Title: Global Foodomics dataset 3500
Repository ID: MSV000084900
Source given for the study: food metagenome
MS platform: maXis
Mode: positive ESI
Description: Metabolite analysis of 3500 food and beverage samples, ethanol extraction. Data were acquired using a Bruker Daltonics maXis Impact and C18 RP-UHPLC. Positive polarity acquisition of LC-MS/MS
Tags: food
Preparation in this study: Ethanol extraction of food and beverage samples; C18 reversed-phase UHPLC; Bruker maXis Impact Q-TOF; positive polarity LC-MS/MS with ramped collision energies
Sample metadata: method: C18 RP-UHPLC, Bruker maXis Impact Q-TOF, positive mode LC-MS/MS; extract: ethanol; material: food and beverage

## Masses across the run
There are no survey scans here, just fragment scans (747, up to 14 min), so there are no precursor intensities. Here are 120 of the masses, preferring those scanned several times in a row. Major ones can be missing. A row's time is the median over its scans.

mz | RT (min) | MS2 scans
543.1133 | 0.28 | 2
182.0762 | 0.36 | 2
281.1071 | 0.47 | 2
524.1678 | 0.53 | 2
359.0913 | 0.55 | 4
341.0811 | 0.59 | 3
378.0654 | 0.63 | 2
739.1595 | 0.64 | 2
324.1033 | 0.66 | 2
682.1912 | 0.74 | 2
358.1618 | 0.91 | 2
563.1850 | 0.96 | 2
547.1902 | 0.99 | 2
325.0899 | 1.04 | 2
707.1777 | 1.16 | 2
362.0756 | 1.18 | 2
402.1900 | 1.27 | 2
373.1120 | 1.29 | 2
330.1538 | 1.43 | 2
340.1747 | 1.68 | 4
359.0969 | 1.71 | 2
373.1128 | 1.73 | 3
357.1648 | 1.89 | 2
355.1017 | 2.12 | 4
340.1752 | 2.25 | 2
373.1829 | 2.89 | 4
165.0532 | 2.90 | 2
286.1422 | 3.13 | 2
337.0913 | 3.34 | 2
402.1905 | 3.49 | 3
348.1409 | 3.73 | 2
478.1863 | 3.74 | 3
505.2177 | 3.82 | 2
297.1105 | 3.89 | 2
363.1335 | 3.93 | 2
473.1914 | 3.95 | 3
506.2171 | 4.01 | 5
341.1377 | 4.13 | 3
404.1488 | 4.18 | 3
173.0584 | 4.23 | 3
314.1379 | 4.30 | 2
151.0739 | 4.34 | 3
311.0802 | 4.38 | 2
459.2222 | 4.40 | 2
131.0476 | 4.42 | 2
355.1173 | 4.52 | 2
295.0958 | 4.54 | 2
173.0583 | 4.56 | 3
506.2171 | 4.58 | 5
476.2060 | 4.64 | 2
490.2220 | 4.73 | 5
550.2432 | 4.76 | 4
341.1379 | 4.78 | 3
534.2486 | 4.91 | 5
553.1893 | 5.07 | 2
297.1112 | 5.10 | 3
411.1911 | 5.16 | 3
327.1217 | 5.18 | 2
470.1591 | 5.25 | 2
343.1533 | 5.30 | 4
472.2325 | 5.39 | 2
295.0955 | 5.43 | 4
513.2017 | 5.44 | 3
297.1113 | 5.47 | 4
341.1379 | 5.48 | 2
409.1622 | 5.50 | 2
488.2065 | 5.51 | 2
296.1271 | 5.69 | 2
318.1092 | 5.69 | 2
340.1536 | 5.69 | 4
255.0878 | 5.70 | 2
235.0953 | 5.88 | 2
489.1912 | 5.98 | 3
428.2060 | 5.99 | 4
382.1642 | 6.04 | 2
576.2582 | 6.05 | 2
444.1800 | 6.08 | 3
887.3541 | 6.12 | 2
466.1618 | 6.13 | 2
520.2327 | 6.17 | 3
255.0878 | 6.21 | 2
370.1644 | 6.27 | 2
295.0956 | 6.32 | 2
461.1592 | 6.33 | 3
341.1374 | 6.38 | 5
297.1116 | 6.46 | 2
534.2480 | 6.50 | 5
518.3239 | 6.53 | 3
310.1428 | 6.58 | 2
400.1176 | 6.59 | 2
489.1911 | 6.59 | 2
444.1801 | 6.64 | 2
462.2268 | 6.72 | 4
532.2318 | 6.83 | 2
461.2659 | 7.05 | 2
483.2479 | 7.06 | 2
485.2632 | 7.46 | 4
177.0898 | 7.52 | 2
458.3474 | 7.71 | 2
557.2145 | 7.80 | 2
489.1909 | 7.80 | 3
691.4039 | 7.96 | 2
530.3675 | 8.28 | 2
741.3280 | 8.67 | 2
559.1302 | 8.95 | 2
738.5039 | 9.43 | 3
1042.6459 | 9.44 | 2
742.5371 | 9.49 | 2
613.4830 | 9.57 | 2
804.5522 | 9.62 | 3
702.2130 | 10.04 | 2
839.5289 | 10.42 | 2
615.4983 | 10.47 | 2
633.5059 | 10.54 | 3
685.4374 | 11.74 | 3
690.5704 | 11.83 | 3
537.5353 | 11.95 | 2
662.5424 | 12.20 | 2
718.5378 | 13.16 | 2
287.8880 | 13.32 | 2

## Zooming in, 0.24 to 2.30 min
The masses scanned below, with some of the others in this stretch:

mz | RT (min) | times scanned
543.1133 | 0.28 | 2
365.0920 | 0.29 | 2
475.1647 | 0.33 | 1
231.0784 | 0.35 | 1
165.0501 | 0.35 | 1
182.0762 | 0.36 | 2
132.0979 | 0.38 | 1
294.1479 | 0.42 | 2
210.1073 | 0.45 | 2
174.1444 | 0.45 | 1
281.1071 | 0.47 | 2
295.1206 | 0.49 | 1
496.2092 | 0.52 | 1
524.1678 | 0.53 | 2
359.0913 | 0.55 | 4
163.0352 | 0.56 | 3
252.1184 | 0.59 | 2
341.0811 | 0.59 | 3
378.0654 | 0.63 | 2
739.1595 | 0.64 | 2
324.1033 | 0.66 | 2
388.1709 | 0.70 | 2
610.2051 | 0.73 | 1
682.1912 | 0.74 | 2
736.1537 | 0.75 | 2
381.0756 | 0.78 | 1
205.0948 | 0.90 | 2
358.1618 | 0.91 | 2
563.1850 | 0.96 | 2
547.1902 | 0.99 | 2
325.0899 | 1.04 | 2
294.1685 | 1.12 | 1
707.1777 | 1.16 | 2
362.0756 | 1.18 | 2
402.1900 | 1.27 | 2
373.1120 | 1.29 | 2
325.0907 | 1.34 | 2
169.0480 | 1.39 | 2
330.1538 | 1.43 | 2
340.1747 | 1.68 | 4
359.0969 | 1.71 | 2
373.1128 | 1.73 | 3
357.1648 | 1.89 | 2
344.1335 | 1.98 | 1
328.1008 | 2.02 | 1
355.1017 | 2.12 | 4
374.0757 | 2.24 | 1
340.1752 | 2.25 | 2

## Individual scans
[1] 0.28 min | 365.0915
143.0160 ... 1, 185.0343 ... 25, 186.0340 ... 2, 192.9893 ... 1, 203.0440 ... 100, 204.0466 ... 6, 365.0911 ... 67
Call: Ranked ion formulas (unconfirmed): C11H17N4O10+, score 0.13; C14H18N2NaO8+, score 0.11.

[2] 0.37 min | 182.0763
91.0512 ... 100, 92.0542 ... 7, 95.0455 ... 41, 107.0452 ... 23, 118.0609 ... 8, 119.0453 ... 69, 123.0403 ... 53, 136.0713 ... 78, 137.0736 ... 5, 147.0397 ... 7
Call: Mass differences fit CH2O2 to 136.0713, C2H5NO2 to 107.0452.

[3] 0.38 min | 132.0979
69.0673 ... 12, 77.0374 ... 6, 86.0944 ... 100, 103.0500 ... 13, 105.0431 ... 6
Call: Small ions: 86.0944 C5H12N+, 69.0673 C5H9+.

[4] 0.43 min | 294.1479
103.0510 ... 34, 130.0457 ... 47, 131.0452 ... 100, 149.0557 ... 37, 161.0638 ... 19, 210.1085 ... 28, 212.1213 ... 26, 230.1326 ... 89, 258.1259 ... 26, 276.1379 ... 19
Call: Mass differences fit H2O to 276.1379, 2 H2O to 258.1259, CH2O2 + H2O to 230.1326.

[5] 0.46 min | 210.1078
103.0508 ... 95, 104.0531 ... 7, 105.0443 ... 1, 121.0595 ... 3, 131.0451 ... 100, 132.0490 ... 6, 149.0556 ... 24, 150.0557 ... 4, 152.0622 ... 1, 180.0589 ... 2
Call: Tentatively 4-methyl-2-(2-oxopropylamino)pentanoic acid, CC(=O)CNC(CC(C)C)C(=O)O or a related isomer (C9H17NO3, [M+Na]+). This ion alone may not settle the call. Estimated probability 0.56.
Assigned peaks: 149.0556 C7H10NaO2+ (C2H7NO lost)

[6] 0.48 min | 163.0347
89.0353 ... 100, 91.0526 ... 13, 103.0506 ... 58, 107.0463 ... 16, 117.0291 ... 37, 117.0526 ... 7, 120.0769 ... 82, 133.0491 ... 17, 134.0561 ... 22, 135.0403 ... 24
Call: Mass differences fit CO to 135.0403, CH2O2 to 117.0291, C2H2O3 to 89.0353.

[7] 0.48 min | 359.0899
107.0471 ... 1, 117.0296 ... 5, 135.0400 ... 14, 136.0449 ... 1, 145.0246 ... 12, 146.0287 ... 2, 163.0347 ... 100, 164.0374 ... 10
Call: Ranked ion formulas (unconfirmed): C14H19N2O7S+, score 0.22.

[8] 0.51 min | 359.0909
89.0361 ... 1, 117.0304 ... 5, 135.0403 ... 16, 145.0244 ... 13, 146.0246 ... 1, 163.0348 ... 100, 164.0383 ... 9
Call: Ranked ion formulas (unconfirmed): C14H19N2O7S+, score 0.10.

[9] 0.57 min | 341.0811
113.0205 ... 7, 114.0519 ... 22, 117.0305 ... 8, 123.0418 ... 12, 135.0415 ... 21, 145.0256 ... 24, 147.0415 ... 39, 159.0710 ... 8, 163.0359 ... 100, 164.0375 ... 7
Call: Ion formula probably C15H17O9+. This ion alone may not settle the call. Estimated probability 0.66.
Assigned peaks: 113.0205 C5H5O3+; 117.0305 C8H5O+; 135.0415 C8H7O2+; 145.0256 C9H5O2+ (C6H12O7 lost); 147.0415 C9H7O2+ (C6H10O7 lost); 163.0359 C9H7O3+ (C6H10O6 lost)

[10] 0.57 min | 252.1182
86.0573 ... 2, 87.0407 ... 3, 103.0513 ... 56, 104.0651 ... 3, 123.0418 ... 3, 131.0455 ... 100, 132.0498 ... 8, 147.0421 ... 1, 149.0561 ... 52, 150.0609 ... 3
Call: Ion formula probably C11H19NNaO4+. This ion alone may not settle the call. Estimated probability 0.60.
Assigned peaks: 149.0561 C7H10NaO2+ (C4H9NO2 lost)

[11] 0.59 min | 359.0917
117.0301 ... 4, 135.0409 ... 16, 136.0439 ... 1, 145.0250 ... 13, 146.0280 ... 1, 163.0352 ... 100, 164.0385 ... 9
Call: The ion is C15H19O10+. A better scan would help confirm this. Some main peaks are unassigned, so the spectrum may be mixed.

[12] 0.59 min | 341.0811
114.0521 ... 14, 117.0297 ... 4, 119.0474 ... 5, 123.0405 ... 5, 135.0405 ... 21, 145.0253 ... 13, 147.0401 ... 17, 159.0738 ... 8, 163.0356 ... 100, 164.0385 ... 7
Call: Ion formula probably C15H17O9+. This ion alone may not settle the call. Estimated probability 0.66.
Assigned peaks: 119.0474 C8H7O+; 145.0253 C9H5O2+ (C6H12O7 lost); 163.0356 C9H7O3+ (C6H10O6 lost)

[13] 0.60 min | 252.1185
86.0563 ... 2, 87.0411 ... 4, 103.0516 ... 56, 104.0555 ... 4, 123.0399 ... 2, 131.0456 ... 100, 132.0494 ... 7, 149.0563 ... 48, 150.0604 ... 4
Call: Ion formula probably C11H19NNaO4+. This ion alone may not settle the call. Estimated probability 0.80.

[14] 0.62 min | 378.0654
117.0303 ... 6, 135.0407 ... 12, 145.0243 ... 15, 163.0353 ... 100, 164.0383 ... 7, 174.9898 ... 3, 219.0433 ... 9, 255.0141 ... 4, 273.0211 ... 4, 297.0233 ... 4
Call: Ranked ion formulas (unconfirmed): C17H17ClN3O3S+, score 0.09.

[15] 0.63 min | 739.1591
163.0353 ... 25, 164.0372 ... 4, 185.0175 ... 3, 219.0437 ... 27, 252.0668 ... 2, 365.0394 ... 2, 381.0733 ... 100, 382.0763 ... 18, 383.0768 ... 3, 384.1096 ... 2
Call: C30H36NaO20+; most likely C15H18O10 as [2M+Na]+. No structure assigned. This ion alone may not settle the call. Estimated probability 0.78.

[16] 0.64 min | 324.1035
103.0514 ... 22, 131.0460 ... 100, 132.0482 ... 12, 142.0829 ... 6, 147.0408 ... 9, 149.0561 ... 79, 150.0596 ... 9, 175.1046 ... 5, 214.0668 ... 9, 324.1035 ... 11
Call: Ion formula probably C15H18NO7+. Estimated probability 0.78.
Assigned peaks: 103.0514 C8H7+; 142.0829 C7H12NO2+ (C8H6O5 lost); 147.0408 C9H7O2+ (C6H11NO5 lost); 214.0668 C9H12NO5+ (C6H6O2 lost); 324.1035 precursor

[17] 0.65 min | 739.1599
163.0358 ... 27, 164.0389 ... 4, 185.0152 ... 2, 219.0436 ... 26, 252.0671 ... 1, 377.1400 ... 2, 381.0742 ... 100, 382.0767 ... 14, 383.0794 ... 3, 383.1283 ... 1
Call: C30H36NaO20+; most likely C15H18O10 as [2M+Na]+. No structure assigned. This ion alone may not settle the call. Estimated probability 0.78.

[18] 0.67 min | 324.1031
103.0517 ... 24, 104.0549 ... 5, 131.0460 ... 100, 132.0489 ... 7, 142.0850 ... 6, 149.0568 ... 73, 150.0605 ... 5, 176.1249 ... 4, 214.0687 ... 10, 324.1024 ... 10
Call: Ion formula probably C15H18NO7+. Estimated probability 0.78.
Assigned peaks: 103.0517 C8H7+; 142.0850 C7H12NO2+ (C8H6O5 lost); 149.0568 C9H9O2+ (C6H9NO5 lost); 214.0687 C9H12NO5+ (C6H6O2 lost); 324.1024 precursor

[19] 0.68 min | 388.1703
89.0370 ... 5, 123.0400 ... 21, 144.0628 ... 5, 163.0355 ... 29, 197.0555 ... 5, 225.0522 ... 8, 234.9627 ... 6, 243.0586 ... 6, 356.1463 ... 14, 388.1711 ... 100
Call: Ranked ion formulas (unconfirmed): C19H27NNaO6+, score 0.13.

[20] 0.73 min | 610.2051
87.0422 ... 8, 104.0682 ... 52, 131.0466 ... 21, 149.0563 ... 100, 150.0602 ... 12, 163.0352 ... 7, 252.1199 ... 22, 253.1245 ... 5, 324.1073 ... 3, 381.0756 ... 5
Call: Small ions: 104.0682 C4H10NO2+, 87.0422 C4H7O2+.

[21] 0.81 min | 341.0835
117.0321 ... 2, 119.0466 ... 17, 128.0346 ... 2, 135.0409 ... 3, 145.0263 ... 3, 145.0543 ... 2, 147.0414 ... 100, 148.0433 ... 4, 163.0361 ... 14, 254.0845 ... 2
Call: Appears at about the same time as scan 15, and together they fit one molecule, C15H18O10, as [2M+Na]+ there and [M+H-H2O]+ here. Going by this scan only: Ranked ion formulas (unconfirmed): C9H18N4O8P+, score 0.12.

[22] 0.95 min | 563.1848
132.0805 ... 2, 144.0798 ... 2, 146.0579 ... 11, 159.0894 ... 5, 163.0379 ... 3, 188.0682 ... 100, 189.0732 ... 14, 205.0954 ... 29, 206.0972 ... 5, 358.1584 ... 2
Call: Ranked ion formulas (unconfirmed): C26H31N2O12+, score 0.16.

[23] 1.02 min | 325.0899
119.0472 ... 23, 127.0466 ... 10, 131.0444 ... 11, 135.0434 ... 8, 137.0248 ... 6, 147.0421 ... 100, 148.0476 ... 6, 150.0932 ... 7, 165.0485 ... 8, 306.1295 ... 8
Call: Ion formula probably C15H17O8+. Estimated probability 0.61.
Assigned peaks: 119.0472 C8H7O+; 135.0434 C8H7O2+ (C7H10O6 lost); 147.0421 C9H7O2+ (C6H10O6 lost)

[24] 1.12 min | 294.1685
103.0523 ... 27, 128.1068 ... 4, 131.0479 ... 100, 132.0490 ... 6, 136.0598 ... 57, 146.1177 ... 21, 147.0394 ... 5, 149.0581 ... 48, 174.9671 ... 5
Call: Ion formula probably C16H24NO4+. Estimated probability 0.74.
Assigned peaks: 103.0523 C8H7+ (C8H17NO4 lost); 128.1068 C7H14NO+ (C9H10O3 lost); 136.0598 C4H10NO4+ (C12H14 lost); 146.1177 C7H16NO2+ (C9H8O2 lost); 149.0581 C9H9O2+ (C7H15NO2 lost)

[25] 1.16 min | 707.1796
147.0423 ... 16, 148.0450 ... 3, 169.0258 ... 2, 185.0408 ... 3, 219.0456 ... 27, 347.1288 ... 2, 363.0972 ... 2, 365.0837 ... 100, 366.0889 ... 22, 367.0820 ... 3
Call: Ion formula probably C30H36NaO18+. Estimated probability 0.86.
Assigned peaks: 147.0423 C9H7O2+

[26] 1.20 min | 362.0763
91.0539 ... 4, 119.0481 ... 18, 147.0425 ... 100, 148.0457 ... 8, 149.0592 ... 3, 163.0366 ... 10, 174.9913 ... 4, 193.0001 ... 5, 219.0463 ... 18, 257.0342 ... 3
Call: Unknown.

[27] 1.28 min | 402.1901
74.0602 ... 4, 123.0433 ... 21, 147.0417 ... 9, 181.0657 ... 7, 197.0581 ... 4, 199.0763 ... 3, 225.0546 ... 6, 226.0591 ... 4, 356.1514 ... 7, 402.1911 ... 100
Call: Small ions: 74.0602 C3H8NO+.

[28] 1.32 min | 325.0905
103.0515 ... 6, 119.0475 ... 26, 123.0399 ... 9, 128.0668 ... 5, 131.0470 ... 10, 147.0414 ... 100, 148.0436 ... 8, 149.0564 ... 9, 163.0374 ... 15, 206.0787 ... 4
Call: The ion is C15H17O8+. Estimated probability 0.99. Class: Cinnamic acids and derivatives.
Assigned peaks: 103.0515 C8H7+; 119.0475 C8H7O+; 147.0414 C9H7O2+ (C6H10O6 lost); 149.0564 C9H9O2+ (C6H8O6 lost); 163.0374 C9H7O3+ (C6H10O5 lost)

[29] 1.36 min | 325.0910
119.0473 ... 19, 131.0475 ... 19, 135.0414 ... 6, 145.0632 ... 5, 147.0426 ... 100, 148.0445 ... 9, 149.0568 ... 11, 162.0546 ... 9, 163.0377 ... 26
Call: The ion is C15H17O8+. Estimated probability 0.99. Class: Cinnamic acids and derivatives.
Assigned peaks: 119.0473 C8H7O+; 135.0414 C8H7O2+ (C7H10O6 lost); 145.0632 C10H9O+ (C5H8O7 lost); 147.0426 C9H7O2+ (C6H10O6 lost); 149.0568 C9H9O2+ (C6H8O6 lost); 163.0377 C9H7O3+ (C6H10O5 lost)

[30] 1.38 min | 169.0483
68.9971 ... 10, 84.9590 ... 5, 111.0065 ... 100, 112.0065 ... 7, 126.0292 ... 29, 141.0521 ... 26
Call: [M+H]+ of C8H8O4; best candidate, uncertain: 2,6-Dimethoxyquinone, COC1=CC(=O)C=C(OC)C1=O. Estimated probability 0.60. Class: Organooxygen compounds.
Assigned peaks: 68.9971 C3HO2+ (C5H8O2 lost); 111.0065 C5H3O3+ (C3H6O lost); 141.0521 C7H9O3+ (CO lost)
Chance of each structure for C8H8O4 [M+H]+: 2,6-Dimethoxyquinone, COC1=CC(=O)C=C(OC)C1=O, p=0.60; 2,5-Dimethoxy-1,4-benzoquinone, COC1=CC(=O)C(OC)=CC1=O, p=0.14; 4,5-dimethoxycyclohexa-3,5-diene-1,2-dione, COC1=CC(=O)C(=O)C=C1OC, p=0.05; 3,5-dimethoxycyclohexa-3,5-diene-1,2-dione, COC1=CC(=O)C(=O)C(OC)=C1, p=0.04; none of these, p=0.17

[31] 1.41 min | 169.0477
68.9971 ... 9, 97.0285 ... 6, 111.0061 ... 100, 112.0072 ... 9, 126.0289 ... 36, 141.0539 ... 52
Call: [M+H]+ of C8H8O4; best candidate, uncertain: 2,6-Dimethoxyquinone, COC1=CC(=O)C=C(OC)C1=O. Estimated probability 0.60. Class: Organooxygen compounds.
Assigned peaks: 68.9971 C3HO2+ (C5H8O2 lost); 97.0285 C5H5O2+ (C3H4O2 lost); 111.0061 C5H3O3+ (C3H6O lost); 141.0539 C7H9O3+ (CO lost)
Chance of each structure for C8H8O4 [M+H]+: 2,6-Dimethoxyquinone, COC1=CC(=O)C=C(OC)C1=O, p=0.60; 2,5-Dimethoxy-1,4-benzoquinone, COC1=CC(=O)C(OC)=CC1=O, p=0.14; 4,5-dimethoxycyclohexa-3,5-diene-1,2-dione, COC1=CC(=O)C(=O)C=C1OC, p=0.05; 3,5-dimethoxycyclohexa-3,5-diene-1,2-dione, COC1=CC(=O)C(=O)C(OC)=C1, p=0.04; none of these, p=0.17

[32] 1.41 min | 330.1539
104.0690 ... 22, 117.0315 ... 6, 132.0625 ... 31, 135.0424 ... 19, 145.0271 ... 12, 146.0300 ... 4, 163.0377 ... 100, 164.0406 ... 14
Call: Small ions: 132.0625 C5H10NO3+, 104.0690 C4H10NO2+.

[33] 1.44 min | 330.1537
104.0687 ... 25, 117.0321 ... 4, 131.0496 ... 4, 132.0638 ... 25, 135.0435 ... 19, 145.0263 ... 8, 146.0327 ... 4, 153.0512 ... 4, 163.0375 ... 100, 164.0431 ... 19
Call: Ranked ion formulas (unconfirmed): C15H24NO7+, score 0.73. Assuming C15H24NO7+: assigned product ions: 163.0375 C9H7O3+, 145.0263 C9H5O2+, 135.0435 C8H7O2+, 117.0321 C8H5O+.

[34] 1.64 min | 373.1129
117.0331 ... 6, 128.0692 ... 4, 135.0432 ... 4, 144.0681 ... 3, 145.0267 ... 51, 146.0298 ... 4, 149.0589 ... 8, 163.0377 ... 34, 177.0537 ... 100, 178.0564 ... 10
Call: C16H21O10+; most likely C16H20O10 as [M+H]+. No structure assigned. Estimated probability 0.93.
Assigned peaks: 117.0331 C8H5O+; 145.0267 C9H5O2+; 149.0589 C9H9O2+; 163.0377 C9H7O3+; 177.0537 C10H9O3+ (C6H12O7 lost)

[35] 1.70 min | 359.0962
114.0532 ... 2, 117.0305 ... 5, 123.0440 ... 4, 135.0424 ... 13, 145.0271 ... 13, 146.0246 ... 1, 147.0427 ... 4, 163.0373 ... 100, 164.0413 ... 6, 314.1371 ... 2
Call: C15H19O10+; most likely C15H18O10 as [M+H]+. No structure assigned. Estimated probability 0.97.
Assigned peaks: 117.0305 C8H5O+; 135.0424 C8H7O2+; 145.0271 C9H5O2+; 147.0427 C9H7O2+; 163.0373 C9H7O3+ (C6H12O7 lost)
Chance of each structure for C15H18O10 [M+H]+: O=C(C=Cc1ccc(O)c(O)c1)OC(C(=O)O)C(O)C(O)C(O)CO (in silico), p=0.11; O=C(C=Cc1ccc(O)c(O)c1)OC(=O)C(O)C(O)C(O)C(O)CO, p=0.09; O=C(C=Cc1ccc(O)c(O)c1)OCC(O)C(O)C(O)C(O)C(=O)O (in silico), p=0.06; O=C(C=Cc1ccc(O)c(O)c1)OOCC1OC(O)C(O)C(O)C1O, p=0.03; none of these, p=0.71

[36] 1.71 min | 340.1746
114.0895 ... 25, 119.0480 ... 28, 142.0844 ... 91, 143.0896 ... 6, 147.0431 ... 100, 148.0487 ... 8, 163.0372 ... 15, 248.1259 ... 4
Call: Ranked ion formulas (unconfirmed): C17H26NO6+, score 0.72. Assuming C17H26NO6+: assigned ions: 248.1259 C14H18NO3+, 163.0372 C9H7O3+, 147.0431 C9H7O2+, 142.0844 C7H12NO2+, 119.0480 C8H7O+, 114.0895 C6H12NO+.

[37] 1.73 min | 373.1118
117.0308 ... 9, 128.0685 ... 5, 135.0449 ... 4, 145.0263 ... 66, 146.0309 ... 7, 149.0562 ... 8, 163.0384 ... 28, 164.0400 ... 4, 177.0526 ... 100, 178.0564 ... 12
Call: C16H21O10+; most likely C16H20O10 as [M+H]+. No structure assigned. Estimated probability 0.93.
Assigned peaks: 117.0308 C8H5O+; 145.0263 C9H5O2+; 149.0562 C9H9O2+; 163.0384 C9H7O3+; 177.0526 C10H9O3+ (C6H12O7 lost)

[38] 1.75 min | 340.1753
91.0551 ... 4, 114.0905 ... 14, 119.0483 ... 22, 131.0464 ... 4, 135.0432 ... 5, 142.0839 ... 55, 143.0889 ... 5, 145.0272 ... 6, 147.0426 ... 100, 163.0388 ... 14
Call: Ranked ion formulas (unconfirmed): C17H26NO6+, score 0.67. Assuming C17H26NO6+: fragment formulas: 163.0388 C9H7O3+, 147.0426 C9H7O2+, 145.0272 C9H5O2+, 135.0432 C8H7O2+, 119.0483 C8H7O+, 91.0551 C7H7+.

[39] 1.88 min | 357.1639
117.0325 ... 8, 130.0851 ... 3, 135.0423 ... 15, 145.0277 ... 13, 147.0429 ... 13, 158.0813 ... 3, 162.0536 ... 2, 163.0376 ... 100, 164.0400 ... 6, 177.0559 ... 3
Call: Ranked ion formulas (unconfirmed): C16H25N2O7+, score 0.19.

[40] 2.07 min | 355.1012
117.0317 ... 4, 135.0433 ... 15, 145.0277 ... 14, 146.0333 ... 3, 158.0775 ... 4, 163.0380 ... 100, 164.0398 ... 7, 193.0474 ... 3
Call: Chlorogenic Acid, C16H18O9, [M+H]+, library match (level 2). SMILES O=C(O)C1(O)CC(O)C(O)C(OC(=O)C=Cc2ccc(O)c(O)c2)C1 The isomer Cryptochlorogenic acid (O=C(C=Cc1ccc(O)c(O)c1)OC1C(O)CC(O)(C(=O)O)CC1O) fits about as well. Belongs to Organooxygen compounds.
Assigned peaks: 117.0317 C8H5O+; 135.0433 C8H7O2+; 145.0277 C9H5O2+; 163.0380 C9H7O3+ (C7H12O6 lost)

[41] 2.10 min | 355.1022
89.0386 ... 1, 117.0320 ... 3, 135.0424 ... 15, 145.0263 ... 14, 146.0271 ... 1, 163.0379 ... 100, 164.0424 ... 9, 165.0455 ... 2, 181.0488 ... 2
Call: Level 2: Chlorogenic Acid | C16H18O9 | [M+H]+ | O=C(C=Cc1ccc(O)c(O)c1)OC1CC(O)(C(=O)O)CC(O)C1O The spectrum does not separate it from Cryptochlorogenic acid (O=C(C=Cc1ccc(O)c(O)c1)OC1C(O)CC(O)(C(=O)O)CC1O). (Organooxygen compounds).
Assigned peaks: 117.0320 C8H5O+; 135.0424 C8H7O2+; 145.0263 C9H5O2+; 163.0379 C9H7O3+ (C7H12O6 lost)

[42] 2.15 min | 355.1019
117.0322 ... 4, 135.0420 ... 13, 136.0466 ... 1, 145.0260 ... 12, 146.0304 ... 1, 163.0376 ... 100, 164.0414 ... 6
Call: [M+H]+ of Chlorogenic Acid (C16H18O9); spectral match. Oc1cc(C=CC(=O)OC2CC(O)(C(=O)O)CC(O)C2O)ccc1O The spectrum does not separate it from Cryptochlorogenic acid (O=C(C=Cc1ccc(O)c(O)c1)OC1C(O)CC(O)(C(=O)O)CC1O). (Organic oxygen compounds > Organooxygen compounds).
Assigned peaks: 117.0322 C8H5O+; 135.0420 C8H7O2+; 145.0260 C9H5O2+; 163.0376 C9H7O3+ (C7H12O6 lost)

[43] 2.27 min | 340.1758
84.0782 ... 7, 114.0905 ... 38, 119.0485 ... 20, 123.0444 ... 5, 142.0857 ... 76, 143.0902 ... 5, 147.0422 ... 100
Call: Small ions: 84.0782 C5H10N+. Ranked ion formulas (unconfirmed): C17H26NO6+, score 0.41.

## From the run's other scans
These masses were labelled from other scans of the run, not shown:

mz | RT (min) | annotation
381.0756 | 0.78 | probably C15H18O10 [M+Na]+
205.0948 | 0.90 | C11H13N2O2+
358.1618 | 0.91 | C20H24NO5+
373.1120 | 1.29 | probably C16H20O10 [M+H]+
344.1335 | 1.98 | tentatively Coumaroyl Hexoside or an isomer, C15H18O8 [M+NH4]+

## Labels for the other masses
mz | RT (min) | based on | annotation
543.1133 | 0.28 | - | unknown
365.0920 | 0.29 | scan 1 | unknown
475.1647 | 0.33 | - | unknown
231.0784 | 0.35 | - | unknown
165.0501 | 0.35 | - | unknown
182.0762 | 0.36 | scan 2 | unknown
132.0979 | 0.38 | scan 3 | unknown
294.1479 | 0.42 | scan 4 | unknown
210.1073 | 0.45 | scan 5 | tentatively 4-methyl-2-(2-oxopropylamino)pentanoic acid or an isomer, C9H17NO3 [M+Na]+
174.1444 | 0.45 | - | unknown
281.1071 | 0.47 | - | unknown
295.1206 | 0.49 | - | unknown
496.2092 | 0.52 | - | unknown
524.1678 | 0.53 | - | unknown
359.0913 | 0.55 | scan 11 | probably C15H19O10+ (the spectrum may be mixed)
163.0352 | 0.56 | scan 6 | unknown
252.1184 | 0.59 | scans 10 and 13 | tentatively C11H19NNaO4+
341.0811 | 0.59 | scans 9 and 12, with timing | probably [M+H-H2O]+ of the molecule that gives 739.1595 (C15H18O10)
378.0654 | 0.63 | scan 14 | unknown
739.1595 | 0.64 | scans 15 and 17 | probably C15H18O10 [2M+Na]+
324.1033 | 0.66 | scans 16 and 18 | tentatively C15H18NO7+
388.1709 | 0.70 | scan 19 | unknown
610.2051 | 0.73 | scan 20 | unknown
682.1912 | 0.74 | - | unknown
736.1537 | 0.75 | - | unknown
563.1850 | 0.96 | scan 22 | unknown
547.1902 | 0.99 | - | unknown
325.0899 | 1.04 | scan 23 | tentatively C15H17O8+
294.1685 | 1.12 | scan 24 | tentatively C16H24NO4+
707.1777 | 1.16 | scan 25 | tentatively C30H36NaO18+
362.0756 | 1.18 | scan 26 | unknown
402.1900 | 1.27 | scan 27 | unknown
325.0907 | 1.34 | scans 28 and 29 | C15H17O8+
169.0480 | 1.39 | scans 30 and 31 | tentatively 2,6-Dimethoxyquinone, C8H8O4 [M+H]+
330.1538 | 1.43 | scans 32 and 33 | unknown
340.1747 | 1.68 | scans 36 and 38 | unknown
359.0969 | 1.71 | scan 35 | probably C15H18O10 [M+H]+
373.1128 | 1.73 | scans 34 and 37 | probably C16H20O10 [M+H]+
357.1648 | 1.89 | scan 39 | unknown
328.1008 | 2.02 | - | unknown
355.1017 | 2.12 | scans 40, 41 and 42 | putatively Chlorogenic Acid or an isomer, C16H18O9 [M+H]+
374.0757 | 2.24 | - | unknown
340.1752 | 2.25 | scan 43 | unknown

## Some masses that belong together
- At 0.64 min, 2 masses probably come from one molecule, C15H18O10: 739.1595 [2M+Na]+ and 341.0811 [M+H-H2O]+.